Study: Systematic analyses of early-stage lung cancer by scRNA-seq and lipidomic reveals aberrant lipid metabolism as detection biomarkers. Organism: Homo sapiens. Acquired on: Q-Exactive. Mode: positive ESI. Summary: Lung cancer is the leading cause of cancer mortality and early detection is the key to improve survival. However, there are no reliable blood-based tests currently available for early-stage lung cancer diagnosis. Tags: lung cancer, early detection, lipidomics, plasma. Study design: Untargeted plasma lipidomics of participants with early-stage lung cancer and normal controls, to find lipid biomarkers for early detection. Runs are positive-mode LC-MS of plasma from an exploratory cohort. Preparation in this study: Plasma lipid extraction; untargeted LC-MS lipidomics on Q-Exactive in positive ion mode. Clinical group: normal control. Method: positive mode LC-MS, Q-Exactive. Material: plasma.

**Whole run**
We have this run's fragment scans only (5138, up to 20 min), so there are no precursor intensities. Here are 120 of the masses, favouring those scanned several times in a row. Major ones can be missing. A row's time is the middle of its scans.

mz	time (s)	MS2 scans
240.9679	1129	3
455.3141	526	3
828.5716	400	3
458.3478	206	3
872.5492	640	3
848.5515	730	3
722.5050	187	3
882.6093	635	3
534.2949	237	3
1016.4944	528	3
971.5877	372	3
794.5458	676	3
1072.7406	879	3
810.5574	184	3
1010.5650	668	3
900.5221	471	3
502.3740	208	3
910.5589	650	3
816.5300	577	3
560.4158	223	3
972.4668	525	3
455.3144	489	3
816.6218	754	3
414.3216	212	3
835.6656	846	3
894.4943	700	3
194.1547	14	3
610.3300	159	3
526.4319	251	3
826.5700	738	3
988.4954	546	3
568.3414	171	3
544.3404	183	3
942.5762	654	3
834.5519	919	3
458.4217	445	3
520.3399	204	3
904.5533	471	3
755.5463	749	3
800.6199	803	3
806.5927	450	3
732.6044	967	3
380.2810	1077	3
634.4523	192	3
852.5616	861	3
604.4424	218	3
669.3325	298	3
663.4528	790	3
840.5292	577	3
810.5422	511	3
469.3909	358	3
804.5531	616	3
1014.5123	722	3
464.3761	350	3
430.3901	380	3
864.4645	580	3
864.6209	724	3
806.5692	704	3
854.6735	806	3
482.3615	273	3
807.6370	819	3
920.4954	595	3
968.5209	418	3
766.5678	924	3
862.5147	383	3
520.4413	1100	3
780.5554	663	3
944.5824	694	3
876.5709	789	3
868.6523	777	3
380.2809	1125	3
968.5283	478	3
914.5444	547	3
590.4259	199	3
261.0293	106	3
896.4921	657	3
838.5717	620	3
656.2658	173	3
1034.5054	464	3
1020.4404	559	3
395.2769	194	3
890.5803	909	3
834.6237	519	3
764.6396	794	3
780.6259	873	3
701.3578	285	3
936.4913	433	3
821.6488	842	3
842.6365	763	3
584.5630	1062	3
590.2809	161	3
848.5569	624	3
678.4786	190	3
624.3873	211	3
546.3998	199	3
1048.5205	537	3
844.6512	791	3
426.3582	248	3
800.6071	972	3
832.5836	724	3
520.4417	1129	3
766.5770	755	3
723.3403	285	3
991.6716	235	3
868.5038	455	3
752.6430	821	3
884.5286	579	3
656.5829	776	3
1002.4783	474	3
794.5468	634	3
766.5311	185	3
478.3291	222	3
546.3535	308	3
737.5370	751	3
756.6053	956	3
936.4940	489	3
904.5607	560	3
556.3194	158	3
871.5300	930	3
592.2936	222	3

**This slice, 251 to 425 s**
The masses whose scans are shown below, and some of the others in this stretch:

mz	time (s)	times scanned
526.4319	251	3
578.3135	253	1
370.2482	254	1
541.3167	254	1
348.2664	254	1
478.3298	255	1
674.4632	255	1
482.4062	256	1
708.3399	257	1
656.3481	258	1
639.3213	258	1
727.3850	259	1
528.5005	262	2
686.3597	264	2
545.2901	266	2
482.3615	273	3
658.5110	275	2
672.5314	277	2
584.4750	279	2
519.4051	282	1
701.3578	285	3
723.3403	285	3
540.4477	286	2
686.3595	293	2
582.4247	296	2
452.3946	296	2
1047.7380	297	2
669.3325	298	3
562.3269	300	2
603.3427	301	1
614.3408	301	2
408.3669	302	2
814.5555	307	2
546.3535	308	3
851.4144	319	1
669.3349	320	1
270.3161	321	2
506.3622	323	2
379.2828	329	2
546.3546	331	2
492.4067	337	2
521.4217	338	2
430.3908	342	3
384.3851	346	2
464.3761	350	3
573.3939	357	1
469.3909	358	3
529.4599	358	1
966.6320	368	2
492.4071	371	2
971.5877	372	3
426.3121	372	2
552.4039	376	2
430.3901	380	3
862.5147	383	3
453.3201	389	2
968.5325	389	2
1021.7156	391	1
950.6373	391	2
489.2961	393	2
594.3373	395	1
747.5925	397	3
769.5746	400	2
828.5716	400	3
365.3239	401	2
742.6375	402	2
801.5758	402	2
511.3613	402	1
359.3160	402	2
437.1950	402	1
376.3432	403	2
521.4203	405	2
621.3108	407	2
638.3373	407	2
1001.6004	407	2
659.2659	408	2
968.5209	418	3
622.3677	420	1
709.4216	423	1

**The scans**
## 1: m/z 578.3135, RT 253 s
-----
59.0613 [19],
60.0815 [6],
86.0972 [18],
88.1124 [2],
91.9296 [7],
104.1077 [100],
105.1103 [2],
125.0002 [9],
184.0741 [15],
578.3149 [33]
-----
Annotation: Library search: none. No formula scored well. By mass alone: 104.1077 C5H14NO+, 86.0972 C5H12N+, 60.0815 C3H10N+, 59.0613 C2H7N2+. Commonly read as 104.1077 (choline), though other structures fit.

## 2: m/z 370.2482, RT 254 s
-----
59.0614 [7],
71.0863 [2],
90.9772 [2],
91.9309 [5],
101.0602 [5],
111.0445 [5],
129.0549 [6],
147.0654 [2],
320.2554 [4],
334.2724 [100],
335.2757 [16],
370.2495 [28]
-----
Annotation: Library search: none. No formula scored well. Precursor loses HCl to 334.2724. By mass alone: 59.0614 C2H7N2+.

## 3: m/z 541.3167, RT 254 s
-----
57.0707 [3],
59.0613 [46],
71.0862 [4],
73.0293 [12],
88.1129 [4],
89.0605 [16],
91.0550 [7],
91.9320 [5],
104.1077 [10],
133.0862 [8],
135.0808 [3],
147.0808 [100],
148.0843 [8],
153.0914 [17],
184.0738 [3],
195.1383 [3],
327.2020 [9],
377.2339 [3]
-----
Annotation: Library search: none. No formula scored well. By mass alone: 104.1077 C5H14NO+, 91.0550 C7H7+, 89.0605 C4H9O2+, 73.0293 C3H5O2+, 59.0613 C2H7N2+. Commonly read as 89.0605 (polyethylene glycol unit), though other structures fit.

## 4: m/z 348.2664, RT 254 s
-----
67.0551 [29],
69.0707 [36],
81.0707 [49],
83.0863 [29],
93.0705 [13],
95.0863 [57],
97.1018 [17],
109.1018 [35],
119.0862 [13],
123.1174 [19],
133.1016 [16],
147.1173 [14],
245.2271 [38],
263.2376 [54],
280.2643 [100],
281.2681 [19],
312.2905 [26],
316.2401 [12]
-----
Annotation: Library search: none. No formula scored well. Precursor loses CH4O to 316.2401, HCl to 312.2905. By mass alone: 109.1018 C8H13+, 95.0863 C7H11+, 81.0707 C6H9+, 69.0707 C5H9+, 67.0551 C5H7+.

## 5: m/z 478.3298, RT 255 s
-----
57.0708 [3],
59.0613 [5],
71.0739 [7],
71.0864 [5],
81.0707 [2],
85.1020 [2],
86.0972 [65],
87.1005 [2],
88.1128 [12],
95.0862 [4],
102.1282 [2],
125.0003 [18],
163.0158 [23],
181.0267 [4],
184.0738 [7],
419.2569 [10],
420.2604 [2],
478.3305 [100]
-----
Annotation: Likely the lipid LPC 16:0 (C24H50NO7P, [M+H-H2O]+). Estimated probability 0.81.

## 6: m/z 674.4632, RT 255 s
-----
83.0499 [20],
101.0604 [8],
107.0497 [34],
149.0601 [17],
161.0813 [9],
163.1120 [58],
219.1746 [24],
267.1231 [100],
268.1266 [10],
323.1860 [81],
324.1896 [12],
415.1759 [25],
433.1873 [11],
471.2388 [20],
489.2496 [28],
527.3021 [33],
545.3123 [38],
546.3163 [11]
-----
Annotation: [M+NH4]+ of C39H60O8, probably CC(C)(C)c1cc(CCC(=O)OCC(CO)(CO)COC(=O)CCc2cc(C(C)(C)C)c(O)c(C(C)(C)C)c2)cc(C(C)(C)C)c1O. Estimated probability 0.76. Likely class: Benzene and substituted derivatives.
Ranked candidates for C39H60O8 [M+NH4]+:
CC(C)(C)c1cc(CCC(=O)OCC(CO)(CO)COC(=O)CCc2cc(C(C)(C)C)c(O)c(C(C)(C)C)c2)cc(C(C)(C)C)c1O: 0.76
other: 0.24

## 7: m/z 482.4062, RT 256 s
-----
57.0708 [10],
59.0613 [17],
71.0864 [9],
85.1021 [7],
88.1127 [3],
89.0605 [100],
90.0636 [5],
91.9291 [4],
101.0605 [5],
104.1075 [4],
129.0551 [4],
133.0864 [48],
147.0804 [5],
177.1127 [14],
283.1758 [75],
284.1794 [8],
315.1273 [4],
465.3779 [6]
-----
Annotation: C25H56NO7+; most likely C25H52O7 as [M+NH4]+. No structure assigned. Estimated probability 0.89. Likely class: Organooxygen compounds.
Ranked candidates for C25H52O7 [M+NH4]+:
CCCCCCCCCCCCCOCCOCCOCCOCCOCCOCCO: 0.28
CCCCCCCCCCCC(C)OCCOCCOCCOCCOCCOCCO (in silico): 0.06
other: 0.66

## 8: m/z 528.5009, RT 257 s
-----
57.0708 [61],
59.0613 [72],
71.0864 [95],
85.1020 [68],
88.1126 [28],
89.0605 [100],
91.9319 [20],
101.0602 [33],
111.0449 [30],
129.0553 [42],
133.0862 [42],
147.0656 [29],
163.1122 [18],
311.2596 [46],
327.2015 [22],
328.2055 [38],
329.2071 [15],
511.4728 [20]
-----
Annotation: Tentative composition C32H66NO4+. Estimated probability 0.76. Likely class: Fatty Acyls.

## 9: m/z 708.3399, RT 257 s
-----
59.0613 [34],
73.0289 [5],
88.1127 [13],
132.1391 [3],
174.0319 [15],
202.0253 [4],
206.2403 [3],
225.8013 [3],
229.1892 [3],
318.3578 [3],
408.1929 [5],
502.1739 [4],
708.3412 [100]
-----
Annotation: Tentative composition C34H57NNaO9P2+. Another ion of the same compound would help confirm this. Estimated probability 0.78.

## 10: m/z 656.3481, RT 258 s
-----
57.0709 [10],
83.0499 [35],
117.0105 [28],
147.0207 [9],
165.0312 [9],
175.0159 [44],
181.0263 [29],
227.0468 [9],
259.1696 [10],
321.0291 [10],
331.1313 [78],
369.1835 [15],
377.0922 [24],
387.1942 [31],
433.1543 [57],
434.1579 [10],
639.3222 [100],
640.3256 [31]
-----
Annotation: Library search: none. No formula scored well. Precursor loses NH3 to 639.3222. By mass alone: 57.0709 C4H9+.

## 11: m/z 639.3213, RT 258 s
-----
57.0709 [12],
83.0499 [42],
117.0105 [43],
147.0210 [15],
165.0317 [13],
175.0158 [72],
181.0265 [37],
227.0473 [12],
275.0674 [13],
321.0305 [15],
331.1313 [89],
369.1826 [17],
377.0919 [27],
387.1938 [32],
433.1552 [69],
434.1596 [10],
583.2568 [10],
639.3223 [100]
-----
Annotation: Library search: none. No formula scored well. By mass alone: 57.0709 C4H9+.

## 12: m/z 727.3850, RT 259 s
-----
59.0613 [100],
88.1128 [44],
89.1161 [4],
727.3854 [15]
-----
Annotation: Tentative composition C36H61N2O9P2+. Another ion of the same compound would help confirm this. Estimated probability 0.71.

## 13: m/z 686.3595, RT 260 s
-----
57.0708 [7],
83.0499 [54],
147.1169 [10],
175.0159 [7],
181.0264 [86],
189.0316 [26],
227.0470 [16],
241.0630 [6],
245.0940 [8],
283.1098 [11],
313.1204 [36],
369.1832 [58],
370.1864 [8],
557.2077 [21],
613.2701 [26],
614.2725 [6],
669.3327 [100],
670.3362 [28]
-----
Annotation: C34H58NO9P2+; most likely C34H54O9P2 as [M+NH4]+. No structure assigned. Estimated probability 0.79.

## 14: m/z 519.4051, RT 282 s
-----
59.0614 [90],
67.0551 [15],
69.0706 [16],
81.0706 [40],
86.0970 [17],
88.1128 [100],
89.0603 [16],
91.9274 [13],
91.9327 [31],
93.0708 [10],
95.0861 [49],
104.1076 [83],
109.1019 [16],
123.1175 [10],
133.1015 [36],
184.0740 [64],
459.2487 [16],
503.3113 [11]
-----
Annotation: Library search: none. No formula scored well. By mass alone: 104.1076 C5H14NO+, 95.0861 C7H11+, 88.1128 C5H14N+, 81.0706 C6H9+, 59.0614 C2H7N2+. Commonly read as 104.1076 (choline), though other structures fit.

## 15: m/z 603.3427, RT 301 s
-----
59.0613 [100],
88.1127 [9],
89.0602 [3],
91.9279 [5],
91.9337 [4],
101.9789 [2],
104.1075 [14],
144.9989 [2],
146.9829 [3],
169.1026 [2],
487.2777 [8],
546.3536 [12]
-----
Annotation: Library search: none. No formula scored well. By mass alone: 104.1075 C5H14NO+, 88.1127 C5H14N+, 59.0613 C2H7N2+.

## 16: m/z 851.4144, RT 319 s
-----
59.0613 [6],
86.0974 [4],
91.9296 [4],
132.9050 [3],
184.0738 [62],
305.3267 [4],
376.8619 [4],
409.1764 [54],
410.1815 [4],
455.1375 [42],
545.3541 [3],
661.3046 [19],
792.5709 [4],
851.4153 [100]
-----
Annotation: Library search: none. No formula scored well. By mass alone: 86.0974 C5H12N+, 59.0613 C2H7N2+.

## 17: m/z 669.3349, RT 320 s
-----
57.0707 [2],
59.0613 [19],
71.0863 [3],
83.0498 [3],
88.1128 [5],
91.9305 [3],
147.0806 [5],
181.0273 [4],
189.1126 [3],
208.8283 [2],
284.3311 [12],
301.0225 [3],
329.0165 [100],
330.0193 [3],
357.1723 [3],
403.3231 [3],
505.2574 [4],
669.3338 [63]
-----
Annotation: Tentative composition C34H55O9P2+. A better scan would help confirm this.

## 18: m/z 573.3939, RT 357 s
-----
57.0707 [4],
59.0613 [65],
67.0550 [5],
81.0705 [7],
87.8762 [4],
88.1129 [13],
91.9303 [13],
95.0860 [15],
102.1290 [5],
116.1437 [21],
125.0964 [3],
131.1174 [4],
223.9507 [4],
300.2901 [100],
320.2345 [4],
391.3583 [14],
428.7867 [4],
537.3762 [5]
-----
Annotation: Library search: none. No formula scored well. By mass alone: 116.1437 C7H18N+, 95.0860 C7H11+, 88.1129 C5H14N+, 81.0705 C6H9+, 59.0613 C2H7N2+.

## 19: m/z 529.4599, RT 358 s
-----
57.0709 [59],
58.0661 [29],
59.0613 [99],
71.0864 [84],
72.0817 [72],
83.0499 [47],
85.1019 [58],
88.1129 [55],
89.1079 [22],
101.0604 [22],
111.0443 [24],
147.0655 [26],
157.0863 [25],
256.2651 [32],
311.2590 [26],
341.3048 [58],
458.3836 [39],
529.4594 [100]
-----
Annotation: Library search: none. Tentative formulas, best first: C30H61N2O5+, score 0.23. By mass alone: 85.1019 C6H13+, 72.0817 C4H10N+, 71.0864 C5H11+, 59.0613 C2H7N2+, 57.0709 C4H9+.

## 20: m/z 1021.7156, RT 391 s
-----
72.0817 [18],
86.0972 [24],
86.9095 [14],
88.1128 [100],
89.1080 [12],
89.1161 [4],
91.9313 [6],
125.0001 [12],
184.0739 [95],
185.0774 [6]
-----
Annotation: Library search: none. No formula scored well. By mass alone: 89.1080 C4H13N2+, 88.1128 C5H14N+, 86.0972 C5H12N+, 72.0817 C4H10N+.

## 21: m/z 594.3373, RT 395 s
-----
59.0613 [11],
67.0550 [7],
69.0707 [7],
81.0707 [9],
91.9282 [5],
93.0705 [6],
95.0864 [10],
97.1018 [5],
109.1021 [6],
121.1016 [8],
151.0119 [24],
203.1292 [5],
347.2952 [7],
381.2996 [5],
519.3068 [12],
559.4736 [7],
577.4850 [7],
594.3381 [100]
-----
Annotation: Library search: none. No formula scored well. Precursor loses C2H5NO2 to 519.3068. By mass alone: 121.1016 C9H13+, 95.0864 C7H11+, 81.0707 C6H9+, 69.0707 C5H9+, 59.0613 C2H7N2+.

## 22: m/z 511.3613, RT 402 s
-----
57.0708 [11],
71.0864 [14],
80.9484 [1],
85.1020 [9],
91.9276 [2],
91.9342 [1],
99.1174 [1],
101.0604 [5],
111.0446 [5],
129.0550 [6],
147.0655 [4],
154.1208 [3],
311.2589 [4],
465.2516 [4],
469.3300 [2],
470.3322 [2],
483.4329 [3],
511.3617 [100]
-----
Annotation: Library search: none. Tentative formulas, best first: C29H51O7+, score 0.15. By mass alone: 99.1174 C7H15+, 85.1020 C6H13+, 71.0864 C5H11+, 57.0708 C4H9+.

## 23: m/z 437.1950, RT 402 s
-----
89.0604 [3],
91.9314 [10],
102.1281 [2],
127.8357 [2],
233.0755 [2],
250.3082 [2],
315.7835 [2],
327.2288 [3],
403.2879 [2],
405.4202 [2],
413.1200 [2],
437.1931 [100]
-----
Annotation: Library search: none. No formula scored well. By mass alone: 102.1281 C6H16N+, 89.0604 C4H9O2+. Commonly read as 89.0604 (polyethylene glycol unit), though other structures fit.

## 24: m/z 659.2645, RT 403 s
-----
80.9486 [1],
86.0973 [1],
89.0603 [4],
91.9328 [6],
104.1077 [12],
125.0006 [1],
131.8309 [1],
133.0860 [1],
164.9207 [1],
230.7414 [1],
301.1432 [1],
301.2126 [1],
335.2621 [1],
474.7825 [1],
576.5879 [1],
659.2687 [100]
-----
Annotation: Tentative composition C33H50KO7P2+. Another ion of the same compound would help confirm this.

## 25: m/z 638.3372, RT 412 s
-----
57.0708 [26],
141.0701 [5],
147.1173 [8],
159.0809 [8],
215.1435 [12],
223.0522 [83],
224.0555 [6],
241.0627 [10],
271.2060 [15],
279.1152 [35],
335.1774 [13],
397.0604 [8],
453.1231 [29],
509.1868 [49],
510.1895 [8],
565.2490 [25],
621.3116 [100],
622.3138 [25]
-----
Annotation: Tentatively CC(C)(C)c1ccc(OP2OCC3(CO2)COP(=O)(Oc2ccc(C(C)(C)C)cc2C(C)(C)C)OC3)c(C(C)(C)C)c1 (C33H50O7P2, [M+NH4]+). Estimated probability 0.55.
Ranked candidates for C33H50O7P2 [M+NH4]+:
CC(C)(C)c1ccc(OP2OCC3(CO2)COP(=O)(Oc2ccc(C(C)(C)C)cc2C(C)(C)C)OC3)c(C(C)(C)C)c1: 0.55
other: 0.45

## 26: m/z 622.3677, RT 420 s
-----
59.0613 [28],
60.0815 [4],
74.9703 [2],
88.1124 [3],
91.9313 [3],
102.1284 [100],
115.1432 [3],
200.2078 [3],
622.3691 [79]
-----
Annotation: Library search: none. No formula scored well. By mass alone: 102.1284 C6H16N+, 59.0613 C2H7N2+.

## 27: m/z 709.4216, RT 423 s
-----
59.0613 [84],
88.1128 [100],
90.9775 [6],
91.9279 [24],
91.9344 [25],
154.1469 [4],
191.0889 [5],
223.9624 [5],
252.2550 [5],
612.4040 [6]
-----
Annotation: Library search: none. No formula scored well. By mass alone: 88.1128 C5H14N+, 59.0613 C2H7N2+.

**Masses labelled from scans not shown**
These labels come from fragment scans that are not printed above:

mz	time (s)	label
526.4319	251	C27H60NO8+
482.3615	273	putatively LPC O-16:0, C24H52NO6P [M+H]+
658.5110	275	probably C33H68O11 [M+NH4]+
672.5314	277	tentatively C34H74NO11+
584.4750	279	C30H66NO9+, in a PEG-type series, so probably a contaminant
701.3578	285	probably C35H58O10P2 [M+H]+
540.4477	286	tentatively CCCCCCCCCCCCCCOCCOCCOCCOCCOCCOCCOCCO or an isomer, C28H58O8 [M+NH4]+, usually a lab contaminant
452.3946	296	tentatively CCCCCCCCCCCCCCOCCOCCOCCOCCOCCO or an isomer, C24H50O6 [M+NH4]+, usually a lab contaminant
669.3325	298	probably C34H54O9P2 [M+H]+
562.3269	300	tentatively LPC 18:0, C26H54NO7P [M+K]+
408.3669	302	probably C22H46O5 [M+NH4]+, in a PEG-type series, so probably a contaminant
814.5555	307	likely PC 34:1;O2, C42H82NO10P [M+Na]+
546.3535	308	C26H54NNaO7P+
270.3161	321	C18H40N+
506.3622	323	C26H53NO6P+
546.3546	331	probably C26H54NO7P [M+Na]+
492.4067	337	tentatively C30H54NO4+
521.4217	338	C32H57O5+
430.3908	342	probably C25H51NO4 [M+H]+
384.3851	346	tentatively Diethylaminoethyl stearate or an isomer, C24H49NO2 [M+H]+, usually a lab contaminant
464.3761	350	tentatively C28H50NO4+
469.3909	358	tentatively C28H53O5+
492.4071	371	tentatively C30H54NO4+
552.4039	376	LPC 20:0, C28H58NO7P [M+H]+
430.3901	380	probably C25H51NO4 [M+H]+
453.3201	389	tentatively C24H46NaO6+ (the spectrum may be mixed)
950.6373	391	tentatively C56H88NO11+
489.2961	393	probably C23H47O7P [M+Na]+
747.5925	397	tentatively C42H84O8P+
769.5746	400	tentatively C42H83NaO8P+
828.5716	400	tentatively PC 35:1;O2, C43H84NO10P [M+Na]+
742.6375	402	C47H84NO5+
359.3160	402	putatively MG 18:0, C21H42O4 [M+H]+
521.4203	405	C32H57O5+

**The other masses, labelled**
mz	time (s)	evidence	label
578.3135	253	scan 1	no label
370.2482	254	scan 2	no label
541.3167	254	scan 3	no label
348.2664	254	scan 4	no label
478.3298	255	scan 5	likely LPC 16:0, C24H50NO7P [M+H-H2O]+
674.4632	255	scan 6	likely CC(C)(C)c1cc(CCC(=O)OCC(CO)(CO)COC(=O)CCc2cc(C(C)(C)C)c(O)c(C(C)(C)C)c2)cc(C(C)(C)C)c1O, C39H60O8 [M+NH4]+, usually a lab contaminant
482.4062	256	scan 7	probably C25H52O7 [M+NH4]+
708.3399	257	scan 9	tentatively C34H57NNaO9P2+
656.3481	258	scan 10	no label
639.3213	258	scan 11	no label
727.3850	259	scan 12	tentatively C36H61N2O9P2+
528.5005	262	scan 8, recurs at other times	tentatively C32H66NO4+ (perhaps background, or a peak's tail)
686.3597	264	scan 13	probably C34H54O9P2 [M+NH4]+
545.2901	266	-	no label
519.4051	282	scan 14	no label
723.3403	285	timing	probably [M+Na]+ of the molecule that gives 701.3578 (C35H58O10P2)
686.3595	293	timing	probably [M+NH4]+ of the molecule that gives 669.3325 (C34H54O9P2)
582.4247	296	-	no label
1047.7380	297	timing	probably [2M+H]+ of the molecule that gives 562.3269 (tentatively LPC 18:0)
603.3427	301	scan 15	no label
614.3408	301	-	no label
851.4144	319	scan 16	no label
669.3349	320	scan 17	tentatively C34H55O9P2+
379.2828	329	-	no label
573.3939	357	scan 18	no label
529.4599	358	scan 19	no label
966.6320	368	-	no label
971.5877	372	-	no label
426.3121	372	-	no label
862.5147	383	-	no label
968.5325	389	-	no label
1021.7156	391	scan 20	no label
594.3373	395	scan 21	no label
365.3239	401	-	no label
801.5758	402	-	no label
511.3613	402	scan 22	no label
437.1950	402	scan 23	no label
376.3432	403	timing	probably [M+NH4]+ of the molecule that gives 359.3160 (putatively MG 18:0)
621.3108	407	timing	probably [M+H]+ of the molecule that gives 638.3373 (C33H50O7P2), usually a lab contaminant
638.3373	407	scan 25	tentatively CC(C)(C)c1ccc(OP2OCC3(CO2)COP(=O)(Oc2ccc(C(C)(C)C)cc2C(C)(C)C)OC3)c(C(C)(C)C)c1, C33H50O7P2 [M+NH4]+, usually a lab contaminant
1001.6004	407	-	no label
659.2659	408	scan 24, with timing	probably [M+K]+ of the molecule that gives 638.3373 (C33H50O7P2), usually a lab contaminant
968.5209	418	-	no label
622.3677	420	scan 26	no label
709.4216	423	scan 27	no label

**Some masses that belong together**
- At 285 s, 2 masses probably come from one molecule, C35H58O10P2: 701.3578 [M+H]+ and 723.3403 [M+Na]+.
- At 298 s, 2 masses probably come from one molecule, C34H54O9P2: 669.3325 [M+H]+ and 686.3595 [M+NH4]+.
- At 300 s, 2 masses probably come from one molecule, tentatively LPC 18:0 (C26H54NO7P): 562.3269 [M+K]+ and 1047.7380 [2M+H]+.
- At 402 s, 2 masses probably come from one molecule, putatively MG 18:0 (C21H42O4): 359.3160 [M+H]+ and 376.3432 [M+NH4]+.
- At 407 s, 3 masses probably come from one molecule, tentatively CC(C)(C)c1ccc(OP2OCC3(CO2)COP(=O)(Oc2ccc(C(C)(C)C)cc2C(C)(C)C)OC3)c(C(C)(C)C)c1 (C33H50O7P2), usually a lab contaminant: 638.3373 [M+NH4]+, 621.3108 [M+H]+ and 659.2659 [M+K]+.